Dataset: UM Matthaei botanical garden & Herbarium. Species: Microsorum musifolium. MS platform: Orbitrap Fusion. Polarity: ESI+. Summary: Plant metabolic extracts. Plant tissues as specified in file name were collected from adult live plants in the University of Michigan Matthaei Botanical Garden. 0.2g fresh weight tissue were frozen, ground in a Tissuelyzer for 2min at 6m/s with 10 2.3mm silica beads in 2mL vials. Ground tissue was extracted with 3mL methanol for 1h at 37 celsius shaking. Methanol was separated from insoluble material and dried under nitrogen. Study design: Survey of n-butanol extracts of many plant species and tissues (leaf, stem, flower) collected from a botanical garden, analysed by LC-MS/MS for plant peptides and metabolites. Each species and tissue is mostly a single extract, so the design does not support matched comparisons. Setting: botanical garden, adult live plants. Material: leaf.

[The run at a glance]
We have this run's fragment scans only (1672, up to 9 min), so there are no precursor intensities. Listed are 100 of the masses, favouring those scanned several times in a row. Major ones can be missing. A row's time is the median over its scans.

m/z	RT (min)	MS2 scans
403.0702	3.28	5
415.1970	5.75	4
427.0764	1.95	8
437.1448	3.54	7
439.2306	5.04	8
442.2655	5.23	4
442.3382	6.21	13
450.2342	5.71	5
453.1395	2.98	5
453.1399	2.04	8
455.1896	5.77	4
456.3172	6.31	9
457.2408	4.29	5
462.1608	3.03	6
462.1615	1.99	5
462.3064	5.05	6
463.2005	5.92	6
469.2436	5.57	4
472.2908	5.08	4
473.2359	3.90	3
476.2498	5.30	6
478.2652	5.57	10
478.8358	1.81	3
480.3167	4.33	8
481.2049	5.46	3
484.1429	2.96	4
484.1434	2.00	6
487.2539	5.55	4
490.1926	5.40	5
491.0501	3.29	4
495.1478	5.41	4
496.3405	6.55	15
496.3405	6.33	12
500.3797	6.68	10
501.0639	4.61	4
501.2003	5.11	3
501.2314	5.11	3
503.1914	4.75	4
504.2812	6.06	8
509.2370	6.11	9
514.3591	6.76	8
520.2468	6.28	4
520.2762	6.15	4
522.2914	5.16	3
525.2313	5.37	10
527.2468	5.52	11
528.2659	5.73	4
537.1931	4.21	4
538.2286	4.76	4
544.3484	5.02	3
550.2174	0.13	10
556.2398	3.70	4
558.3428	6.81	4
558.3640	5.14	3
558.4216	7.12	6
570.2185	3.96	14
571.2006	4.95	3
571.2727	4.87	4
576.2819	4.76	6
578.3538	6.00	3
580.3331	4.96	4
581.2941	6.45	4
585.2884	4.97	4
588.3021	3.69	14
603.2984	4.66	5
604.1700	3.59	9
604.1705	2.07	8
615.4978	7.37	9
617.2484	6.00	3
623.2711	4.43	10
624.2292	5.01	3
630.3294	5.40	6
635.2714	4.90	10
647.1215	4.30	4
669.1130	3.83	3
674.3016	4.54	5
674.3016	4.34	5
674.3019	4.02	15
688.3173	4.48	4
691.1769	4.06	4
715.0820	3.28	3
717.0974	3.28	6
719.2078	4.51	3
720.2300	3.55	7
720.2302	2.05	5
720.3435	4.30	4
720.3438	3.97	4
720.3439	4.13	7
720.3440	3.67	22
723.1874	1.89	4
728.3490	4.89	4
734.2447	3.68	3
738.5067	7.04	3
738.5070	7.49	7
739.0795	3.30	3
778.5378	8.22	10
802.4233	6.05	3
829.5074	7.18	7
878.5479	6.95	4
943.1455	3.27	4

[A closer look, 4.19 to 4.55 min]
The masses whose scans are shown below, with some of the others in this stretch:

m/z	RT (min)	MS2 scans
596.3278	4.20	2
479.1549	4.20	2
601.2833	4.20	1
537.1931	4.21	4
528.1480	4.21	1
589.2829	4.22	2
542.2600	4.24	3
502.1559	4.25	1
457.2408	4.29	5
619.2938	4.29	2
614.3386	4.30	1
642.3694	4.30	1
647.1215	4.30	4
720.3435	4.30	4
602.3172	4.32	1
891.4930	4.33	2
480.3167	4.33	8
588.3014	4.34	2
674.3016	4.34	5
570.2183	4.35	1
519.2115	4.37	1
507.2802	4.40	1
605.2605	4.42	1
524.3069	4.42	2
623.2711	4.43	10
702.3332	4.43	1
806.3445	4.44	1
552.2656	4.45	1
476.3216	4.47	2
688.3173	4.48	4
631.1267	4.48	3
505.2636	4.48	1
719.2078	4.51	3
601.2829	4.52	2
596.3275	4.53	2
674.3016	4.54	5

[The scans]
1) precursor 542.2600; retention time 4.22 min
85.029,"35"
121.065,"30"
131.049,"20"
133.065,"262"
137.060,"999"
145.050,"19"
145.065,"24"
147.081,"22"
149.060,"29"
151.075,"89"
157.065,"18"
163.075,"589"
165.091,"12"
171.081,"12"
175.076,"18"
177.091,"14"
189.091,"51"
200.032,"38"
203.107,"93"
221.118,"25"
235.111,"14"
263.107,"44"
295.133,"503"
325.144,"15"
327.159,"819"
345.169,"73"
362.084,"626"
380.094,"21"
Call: [M+NH4]+ of C26H36O11; a weak lead is Secoisolariciresinol monoglucoside, COc1cc(CC(CO)C(COC2OC(CO)C(O)C(O)C2O)Cc2ccc(O)c(OC)c2)ccc1O or something close to it. Likely class: Lignan glycosides.
Peak assignments:
  133.065 = C9H9O+
  137.060 = C8H9O2+
  151.075 = C9H11O2+
  163.075 = C10H11O2+
  189.091 = C12H13O2+
  203.107 = C13H15O2+
  263.107 = C18H15O2+
  295.133 = C19H19O3+
  345.169 = C20H25O5+
  362.084 = C14H18O11+•
Possible structures for C26H36O11 [M+NH4]+ (probability):
  41% Secoisolariciresinol monoglucoside, COc1cc(CC(CO)C(COC2OC(CO)C(O)C(O)C2O)Cc2ccc(O)c(OC)c2)ccc1O
  11% COc1cc(CC(CO)C(CO)Cc2ccc(OC3OC(CO)C(O)C(O)C3O)c(OC)c2)ccc1O
  48% something else

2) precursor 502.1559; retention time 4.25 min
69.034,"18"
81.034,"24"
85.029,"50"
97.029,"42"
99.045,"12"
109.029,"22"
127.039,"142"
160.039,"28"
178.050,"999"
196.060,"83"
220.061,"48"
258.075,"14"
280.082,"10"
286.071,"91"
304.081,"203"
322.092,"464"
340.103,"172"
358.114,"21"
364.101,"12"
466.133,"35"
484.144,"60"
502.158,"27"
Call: Ion formula C21H28NO13+; adduct and structure open.
Peak assignments:
  85.029 = C4H5O2+
  97.029 = C5H5O2+
  127.039 = C6H7O3+
  178.050 = C9H8NO3+
  196.060 = C9H10NO4+
  220.061 = C11H10NO4+
  304.081 = C15H14NO6+
  322.092 = C15H16NO7+
  340.103 = C15H18NO8+
  484.144 = C21H26NO12+
  502.158 = C21H28NO13+ (precursor)

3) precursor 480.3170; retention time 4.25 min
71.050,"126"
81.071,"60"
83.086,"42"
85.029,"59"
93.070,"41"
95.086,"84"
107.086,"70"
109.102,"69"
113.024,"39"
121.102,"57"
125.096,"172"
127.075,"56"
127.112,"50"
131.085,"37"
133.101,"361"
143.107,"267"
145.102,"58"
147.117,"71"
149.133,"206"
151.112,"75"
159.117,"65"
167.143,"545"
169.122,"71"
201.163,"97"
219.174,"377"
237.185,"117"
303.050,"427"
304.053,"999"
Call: Fragments with one fitting formula: 169.122 C10H17O2+, 167.143 C11H19O+, 159.117 C12H15+, 151.112 C10H15O+, 149.133 C11H17+, 147.117 C11H15+, 145.102 C11H13+, 143.107 C8H15O2+, 133.101 C10H13+, 127.112 C8H15O+, 127.075 C7H11O2+, 125.096 C8H13O+, 121.102 C9H13+, 109.102 C8H13+, 107.086 C8H11+, 95.086 C7H11+, 85.029 C4H5O2+, 81.071 C6H9+.

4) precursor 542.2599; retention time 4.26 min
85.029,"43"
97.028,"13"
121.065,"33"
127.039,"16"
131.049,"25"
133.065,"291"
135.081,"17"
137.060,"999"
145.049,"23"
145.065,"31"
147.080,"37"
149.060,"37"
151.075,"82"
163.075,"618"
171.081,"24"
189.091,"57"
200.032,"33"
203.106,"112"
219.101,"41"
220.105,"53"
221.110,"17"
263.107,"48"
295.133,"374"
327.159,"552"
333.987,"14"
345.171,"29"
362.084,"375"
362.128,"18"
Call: [M+NH4]+ of C26H36O11; a weak lead is Secoisolariciresinol monoglucoside, COc1cc(CC(CO)C(COC2OC(CO)C(O)C(O)C2O)Cc2ccc(O)c(OC)c2)ccc1O or something close to it. Likely class: Lignan glycosides.
Peak assignments:
  85.029 = C4H5O2+
  133.065 = C9H9O+
  137.060 = C8H9O2+
  151.075 = C9H11O2+
  163.075 = C10H11O2+
  189.091 = C12H13O2+
  203.106 = C13H15O2+
  219.101 = C13H15O3+
  263.107 = C18H15O2+
  295.133 = C19H19O3+
  362.084 = C14H18O11+•
Possible structures for C26H36O11 [M+NH4]+ (probability):
  41% Secoisolariciresinol monoglucoside, COc1cc(CC(CO)C(COC2OC(CO)C(O)C(O)C2O)Cc2ccc(O)c(OC)c2)ccc1O
  11% COc1cc(CC(CO)C(CO)Cc2ccc(OC3OC(CO)C(O)C(O)C3O)c(OC)c2)ccc1O
  48% something else

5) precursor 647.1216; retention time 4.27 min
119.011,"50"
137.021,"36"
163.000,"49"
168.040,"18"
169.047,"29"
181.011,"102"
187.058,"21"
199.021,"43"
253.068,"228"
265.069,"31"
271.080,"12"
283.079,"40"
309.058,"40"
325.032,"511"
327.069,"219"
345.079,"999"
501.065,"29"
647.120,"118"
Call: [M+Na]+ of C27H28O17; a weak lead is CC1OC(OC2C(Oc3c(-c4ccc(O)c(O)c4)oc4cc(O)cc(O)c4c3=O)OC(C(=O)O)C(O)C2O)C(O)C(O)C1O or something close to it. Likely class: Flavonoids.
Peak assignments:
  119.011 = C5H4NaO2+
  163.000 = C6H4NaO4+
  181.011 = C6H6NaO5+
  199.021 = C6H8NaO6+
  253.068 = C10H14NaO6+
  283.079 = C11H16NaO7+
  325.032 = C15H10NaO7+
  327.069 = C12H16NaO9+
  345.079 = C12H18NaO10+
  647.120 = C27H28NaO17+ (precursor)
Possible structures for C27H28O17 [M+Na]+ (probability):
  19% CC1OC(OC2C(Oc3c(-c4ccc(O)c(O)c4)oc4cc(O)cc(O)c4c3=O)OC(C(=O)O)C(O)C2O)C(O)C(O)C1O
  3% CC1OC(C2(O)C(Oc3c(-c4ccc(O)c(O)c4)oc4cc(O)cc(O)c4c3=O)OC(C(=O)O)C(O)C2O)C(O)C(O)C1O
  78% something else

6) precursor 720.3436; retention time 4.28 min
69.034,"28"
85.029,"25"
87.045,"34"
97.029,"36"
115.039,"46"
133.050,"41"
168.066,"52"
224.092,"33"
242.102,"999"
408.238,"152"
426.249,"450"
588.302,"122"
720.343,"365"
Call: Best ion formula, uncertain: C31H55NNaO16+. This ion alone may not settle the call.
Peak assignments:
  115.039 = C5H7O3+
  133.050 = C5H9O4+
  168.066 = C8H10NO3+
  242.102 = C11H16NO5+
  408.238 = C22H34NO6+
  426.249 = C22H36NO7+
  720.343 = C31H55NNaO16+ (precursor)

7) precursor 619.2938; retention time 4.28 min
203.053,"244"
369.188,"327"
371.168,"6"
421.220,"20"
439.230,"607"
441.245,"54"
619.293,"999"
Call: C27H48NaO14+; most likely C27H48O14 as [M+Na]+. No structure assigned.
Peak assignments:
  203.053 = C6H12NaO6+
  369.188 = C17H30NaO7+
  439.230 = C21H36NaO8+
  441.245 = C21H38NaO8+
  619.293 = C27H48NaO14+ (precursor)

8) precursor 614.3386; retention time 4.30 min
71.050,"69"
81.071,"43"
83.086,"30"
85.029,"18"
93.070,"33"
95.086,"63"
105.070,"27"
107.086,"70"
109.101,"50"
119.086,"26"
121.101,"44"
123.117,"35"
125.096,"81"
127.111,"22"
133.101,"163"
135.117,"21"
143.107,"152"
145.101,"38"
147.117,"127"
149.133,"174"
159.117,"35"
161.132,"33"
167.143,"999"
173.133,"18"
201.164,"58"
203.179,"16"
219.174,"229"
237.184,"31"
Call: Comes out with scan 7, and together they fit one molecule, C27H48O14, as [M+Na]+ there and [M+NH4]+ here. The ion is then C27H52NO14+.
Peak assignments:
  71.050 = C4H7O+
  81.071 = C6H9+
  95.086 = C7H11+
  107.086 = C8H11+
  109.101 = C8H13+
  121.101 = C9H13+
  125.096 = C8H13O+
  133.101 = C10H13+
  143.107 = C8H15O2+
  147.117 = C11H15+
  149.133 = C11H17+
  167.143 = C11H19O+
  201.164 = C15H21+
  219.174 = C15H23O+
Possible structures for C27H48O14 [M+NH4]+ (probability):
  15% CC(C)(O)C1CCC2(C)C(O)CCC(C)(O)C2C1OC1OC(COC2OC(CO)C(O)C(O)C2O)C(O)C(O)C1O
  85% something else

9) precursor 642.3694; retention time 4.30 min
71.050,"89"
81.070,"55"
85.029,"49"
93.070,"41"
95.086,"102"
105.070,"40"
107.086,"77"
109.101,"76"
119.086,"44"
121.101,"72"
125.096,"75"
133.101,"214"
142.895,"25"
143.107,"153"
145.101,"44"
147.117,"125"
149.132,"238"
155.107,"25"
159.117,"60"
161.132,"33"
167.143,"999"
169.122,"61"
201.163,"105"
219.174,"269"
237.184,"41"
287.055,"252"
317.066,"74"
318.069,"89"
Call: Formula candidates: C29H56NO14+ 0.82. Top candidate: [M+NH4]+ of C29H52O14. Under C29H56NO14+: assigned product ions: 317.066 C16H13O7+, 287.055 C15H11O6+, 237.184 C15H25O2+, 219.174 C15H23O+, 201.163 C15H21+, 169.122 C10H17O2+, 167.143 C11H19O+, 159.117 C12H15+, 149.132 C11H17+, 147.117 C11H15+, 145.101 C11H13+, 143.107 C8H15O2+, 133.101 C10H13+, 125.096 C8H13O+, 121.101 C9H13+, 119.086 C9H11+, 109.101 C8H13+, 107.086 C8H11+, 105.070 C8H9+, 95.086 C7H11+, 93.070 C7H9+, 85.029 C4H5O2+, 81.070 C6H9+, 71.050 C4H7O+.

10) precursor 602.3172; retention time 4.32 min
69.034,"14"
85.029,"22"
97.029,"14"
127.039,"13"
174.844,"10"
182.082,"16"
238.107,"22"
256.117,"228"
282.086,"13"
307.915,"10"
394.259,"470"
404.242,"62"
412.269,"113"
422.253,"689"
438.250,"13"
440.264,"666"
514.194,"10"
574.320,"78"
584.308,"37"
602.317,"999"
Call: Best ion formula, uncertain: C29H48NO12+. Likely class: Prenol lipids.
Peak assignments:
  256.117 = C12H18NO5+
  394.259 = C22H36NO5+
  412.269 = C22H38NO6+
  422.253 = C23H36NO6+
  440.264 = C23H38NO7+
  584.308 = C29H46NO11+
  602.317 = C29H48NO12+ (precursor)

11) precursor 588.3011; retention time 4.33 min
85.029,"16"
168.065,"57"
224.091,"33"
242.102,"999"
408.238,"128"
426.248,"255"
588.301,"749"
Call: Precursor loses C6H10O5 to 426.248, C6H12O6 to 408.238. Formula candidates: C28H46NO12+ 0.79. Under C28H46NO12+: assigned product ions: 426.248 C22H36NO7+, 408.238 C22H34NO6+, 242.102 C11H16NO5+, 168.065 C8H10NO3+.

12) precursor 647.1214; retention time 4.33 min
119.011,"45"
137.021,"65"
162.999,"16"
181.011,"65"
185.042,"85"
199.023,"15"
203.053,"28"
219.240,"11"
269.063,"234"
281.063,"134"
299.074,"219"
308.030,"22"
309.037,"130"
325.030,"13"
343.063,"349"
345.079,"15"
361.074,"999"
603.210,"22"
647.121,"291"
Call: C27H28NaO17+; most likely C27H28O17 as [M+Na]+. No structure assigned. Likely class: Flavonoids.
Peak assignments:
  119.011 = C5H4NaO2+
  137.021 = C5H6NaO3+
  181.011 = C6H6NaO5+
  185.042 = C6H10NaO5+
  269.063 = C10H14NaO7+
  281.063 = C11H14NaO7+
  299.074 = C11H16NaO8+
  309.037 = C15H10NaO6+
  343.063 = C12H16NaO10+
  361.074 = C12H18NaO11+
  647.121 = C27H28NaO17+ (precursor)

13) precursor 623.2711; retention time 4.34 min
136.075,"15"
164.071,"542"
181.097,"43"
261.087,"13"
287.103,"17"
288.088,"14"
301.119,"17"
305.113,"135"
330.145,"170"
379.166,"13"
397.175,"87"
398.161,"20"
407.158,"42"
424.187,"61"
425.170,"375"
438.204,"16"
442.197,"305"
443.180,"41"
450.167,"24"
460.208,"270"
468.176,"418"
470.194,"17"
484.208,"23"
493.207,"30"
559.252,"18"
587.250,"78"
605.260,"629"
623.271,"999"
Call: Best ion formula, uncertain: C32H39N4O9+.
Peak assignments:
  164.071 = C9H10NO2+
  181.097 = C9H13N2O2+
  305.113 = C15H17N2O5+
  330.145 = C17H20N3O4+
  397.175 = C22H25N2O5+
  424.187 = C23H26N3O5+
  425.170 = C23H25N2O6+
  442.197 = C23H28N3O6+
  443.180 = C23H27N2O7+
  460.208 = C23H30N3O7+
  468.176 = C24H26N3O7+
  493.207 = C26H29N4O6+
  587.250 = C32H35N4O7+
  605.260 = C32H37N4O8+
  623.271 = C32H39N4O9+ (precursor)

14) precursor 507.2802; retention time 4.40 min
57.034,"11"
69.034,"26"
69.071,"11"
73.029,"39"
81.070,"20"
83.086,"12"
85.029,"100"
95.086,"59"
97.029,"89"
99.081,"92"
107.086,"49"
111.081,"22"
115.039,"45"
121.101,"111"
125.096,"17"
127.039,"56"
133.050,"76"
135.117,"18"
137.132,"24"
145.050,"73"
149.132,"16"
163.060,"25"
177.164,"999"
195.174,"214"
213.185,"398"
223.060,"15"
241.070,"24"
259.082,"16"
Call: Ion formula C24H43O11+; adduct and structure open. Likely class: Prenol lipids.
Peak assignments:
  85.029 = C4H5O2+
  95.086 = C7H11+
  97.029 = C5H5O2+
  99.081 = C6H11O+
  107.086 = C8H11+
  115.039 = C5H7O3+
  121.101 = C9H13+
  127.039 = C6H7O3+
  133.050 = C5H9O4+
  145.050 = C6H9O4+
  177.164 = C13H21+
  195.174 = C13H23O+
  213.185 = C13H25O2+

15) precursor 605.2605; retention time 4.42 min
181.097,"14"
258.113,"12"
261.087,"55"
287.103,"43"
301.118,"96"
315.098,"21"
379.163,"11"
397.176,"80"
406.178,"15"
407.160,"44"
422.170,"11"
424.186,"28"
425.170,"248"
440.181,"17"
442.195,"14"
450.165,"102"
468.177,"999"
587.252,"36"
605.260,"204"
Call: C32H37N4O8+; most likely C32H36N4O8 as [M+H]+. No structure assigned.
Peak assignments:
  261.087 = C13H13N2O4+
  287.103 = C15H15N2O4+
  301.118 = C16H17N2O4+
  397.176 = C22H25N2O5+
  407.160 = C23H23N2O5+
  425.170 = C23H25N2O6+
  450.165 = C24H24N3O6+
  468.177 = C24H26N3O7+
  605.260 = C32H37N4O8+ (precursor)

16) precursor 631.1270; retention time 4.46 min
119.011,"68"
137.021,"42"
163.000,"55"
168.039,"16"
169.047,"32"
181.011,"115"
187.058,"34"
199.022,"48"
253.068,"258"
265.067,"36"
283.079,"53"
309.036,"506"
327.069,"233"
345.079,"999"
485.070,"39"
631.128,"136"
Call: [M+Na]+ of C27H28O16; a weak lead is CC1OC(OC2C(Oc3c(-c4ccc(O)cc4)oc4cc(O)cc(O)c4c3=O)OC(C(=O)O)C(O)C2O)C(O)C(O)C1O or something close to it. Likely class: Flavonoids.
Peak assignments:
  119.011 = C5H4NaO2+
  137.021 = C5H6NaO3+
  163.000 = C6H4NaO4+
  181.011 = C6H6NaO5+
  199.022 = C6H8NaO6+
  253.068 = C10H14NaO6+
  283.079 = C11H16NaO7+
  309.036 = C15H10NaO6+
  327.069 = C12H16NaO9+
  345.079 = C12H18NaO10+
  631.128 = C27H28NaO16+ (precursor)

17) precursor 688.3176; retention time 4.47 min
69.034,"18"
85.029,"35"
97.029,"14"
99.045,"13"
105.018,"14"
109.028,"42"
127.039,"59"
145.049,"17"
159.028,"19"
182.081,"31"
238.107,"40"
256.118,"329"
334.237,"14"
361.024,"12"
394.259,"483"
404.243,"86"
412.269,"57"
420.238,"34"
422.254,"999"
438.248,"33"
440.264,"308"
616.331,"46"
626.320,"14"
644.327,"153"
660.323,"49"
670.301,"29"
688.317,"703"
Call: Precursor loses CO2 to 644.327. Formula candidates: C32H50NO15+ 0.77. Under C32H50NO15+: peaks explained: 660.323 C31H50NO14+, 644.327 C31H50NO13+, 616.331 C30H50NO12+, 440.264 C23H38NO7+, 422.254 C23H36NO6+, 412.269 C22H38NO6+, 404.243 C23H34NO5+, 394.259 C22H36NO5+, 256.118 C12H18NO5+, 238.107 C12H16NO4+, 127.039 C6H7O3+, 109.028 C6H5O2+.

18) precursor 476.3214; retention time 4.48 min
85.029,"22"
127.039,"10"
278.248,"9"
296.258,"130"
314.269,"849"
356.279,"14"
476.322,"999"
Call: C24H46NO8+; most likely C24H45NO8 as [M+H]+. No structure assigned.
Peak assignments:
  296.258 = C18H34NO2+
  314.269 = C18H36NO3+
  476.322 = C24H46NO8+ (precursor)

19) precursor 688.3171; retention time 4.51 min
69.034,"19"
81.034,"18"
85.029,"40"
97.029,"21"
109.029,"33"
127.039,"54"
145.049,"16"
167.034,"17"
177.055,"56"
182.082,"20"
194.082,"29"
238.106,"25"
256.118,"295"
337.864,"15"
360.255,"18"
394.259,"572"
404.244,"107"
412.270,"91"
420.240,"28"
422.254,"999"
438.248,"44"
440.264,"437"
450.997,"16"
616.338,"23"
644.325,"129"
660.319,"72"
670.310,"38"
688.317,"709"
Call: Fragments with one fitting formula: 127.039 C6H7O3+.

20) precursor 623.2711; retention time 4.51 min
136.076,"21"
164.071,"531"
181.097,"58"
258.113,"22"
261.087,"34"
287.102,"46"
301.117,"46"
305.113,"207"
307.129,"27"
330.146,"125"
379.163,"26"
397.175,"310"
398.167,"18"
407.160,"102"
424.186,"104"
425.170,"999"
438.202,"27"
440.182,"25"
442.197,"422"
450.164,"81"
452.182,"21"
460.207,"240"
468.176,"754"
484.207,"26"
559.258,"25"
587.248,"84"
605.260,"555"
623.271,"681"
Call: C32H39N4O9+; most likely C32H38N4O9 as [M+H]+. No structure assigned. This scan alone may not settle the call.
Peak assignments:
  164.071 = C9H10NO2+
  181.097 = C9H13N2O2+
  287.102 = C15H15N2O4+
  305.113 = C15H17N2O5+
  330.146 = C17H20N3O4+
  397.175 = C22H25N2O5+
  407.160 = C23H23N2O5+
  424.186 = C23H26N3O5+
  425.170 = C23H25N2O6+
  442.197 = C23H28N3O6+
  460.207 = C23H30N3O7+
  468.176 = C24H26N3O7+
  605.260 = C32H37N4O8+
  623.271 = C32H39N4O9+ (precursor)

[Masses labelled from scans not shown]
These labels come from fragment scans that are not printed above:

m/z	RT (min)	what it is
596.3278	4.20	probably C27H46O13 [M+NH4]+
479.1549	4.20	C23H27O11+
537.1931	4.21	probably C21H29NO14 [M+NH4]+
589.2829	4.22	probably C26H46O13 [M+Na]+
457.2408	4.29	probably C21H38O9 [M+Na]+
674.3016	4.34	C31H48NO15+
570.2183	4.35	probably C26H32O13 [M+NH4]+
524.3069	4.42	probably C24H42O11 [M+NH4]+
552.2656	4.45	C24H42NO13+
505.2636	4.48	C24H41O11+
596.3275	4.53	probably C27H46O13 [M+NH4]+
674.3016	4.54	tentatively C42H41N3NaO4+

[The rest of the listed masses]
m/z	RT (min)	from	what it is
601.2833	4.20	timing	probably [M+Na]+ of the molecule that gives 596.3278 (C27H46O13)
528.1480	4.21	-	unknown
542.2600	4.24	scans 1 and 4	tentatively Secoisolariciresinol monoglucoside or an isomer, C26H36O11 [M+NH4]+
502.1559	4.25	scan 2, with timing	probably [M+H-H2O]+ of the molecule that gives 537.1931 (C21H29NO14)
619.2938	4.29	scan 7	probably C27H48O14 [M+Na]+
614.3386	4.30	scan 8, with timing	probably [M+NH4]+ of the molecule that gives 619.2938 (C27H48O14)
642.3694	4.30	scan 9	unknown
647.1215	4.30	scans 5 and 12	tentatively CC1OC(OC2C(Oc3c(-c4ccc(O)c(O)c4)oc4cc(O)cc(O)c4c3=O)OC(C(=O)O)C(O)C2O)C(O)C(O)C1O or an isomer, C27H28O17 [M+Na]+
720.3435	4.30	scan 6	tentatively C31H55NNaO16+
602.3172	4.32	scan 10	tentatively C29H48NO12+
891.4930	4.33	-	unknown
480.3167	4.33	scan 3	unknown
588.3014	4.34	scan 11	unknown
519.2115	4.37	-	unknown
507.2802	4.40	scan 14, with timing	probably [M+H]+ of the molecule that gives 524.3069 (C24H42O11)
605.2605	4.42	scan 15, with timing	probably [M+H-H2O]+ of the molecule that gives 623.2711 (C32H38N4O9)
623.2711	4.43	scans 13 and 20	probably C32H38N4O9 [M+H]+
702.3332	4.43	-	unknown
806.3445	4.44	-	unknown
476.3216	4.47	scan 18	probably C24H45NO8 [M+H]+
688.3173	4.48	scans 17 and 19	unknown
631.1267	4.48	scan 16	tentatively CC1OC(OC2C(Oc3c(-c4ccc(O)cc4)oc4cc(O)cc(O)c4c3=O)OC(C(=O)O)C(O)C2O)C(O)C(O)C1O or an isomer, C27H28O16 [M+Na]+
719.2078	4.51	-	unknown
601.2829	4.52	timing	probably [M+Na]+ of the molecule that gives 596.3275 (C27H46O13)

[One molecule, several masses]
- At 4.20 min, 2 masses probably come from one molecule, C27H46O13: 596.3278 [M+NH4]+ and 601.2833 [M+Na]+.
- At 4.21 min, 2 masses probably come from one molecule, C21H29NO14: 537.1931 [M+NH4]+ and 502.1559 [M+H-H2O]+.
- At 4.29 min, 2 masses probably come from one molecule, C27H48O14: 619.2938 [M+Na]+ and 614.3386 [M+NH4]+.
- At 4.42 min, 2 masses probably come from one molecule, C24H42O11: 524.3069 [M+NH4]+ and 507.2802 [M+H]+.
- At 4.43 min, 2 masses probably come from one molecule, C32H38N4O9: 623.2711 [M+H]+ and 605.2605 [M+H-H2O]+.
- At 4.53 min, 2 masses probably come from one molecule, C27H46O13: 596.3275 [M+NH4]+ and 601.2829 [M+Na]+.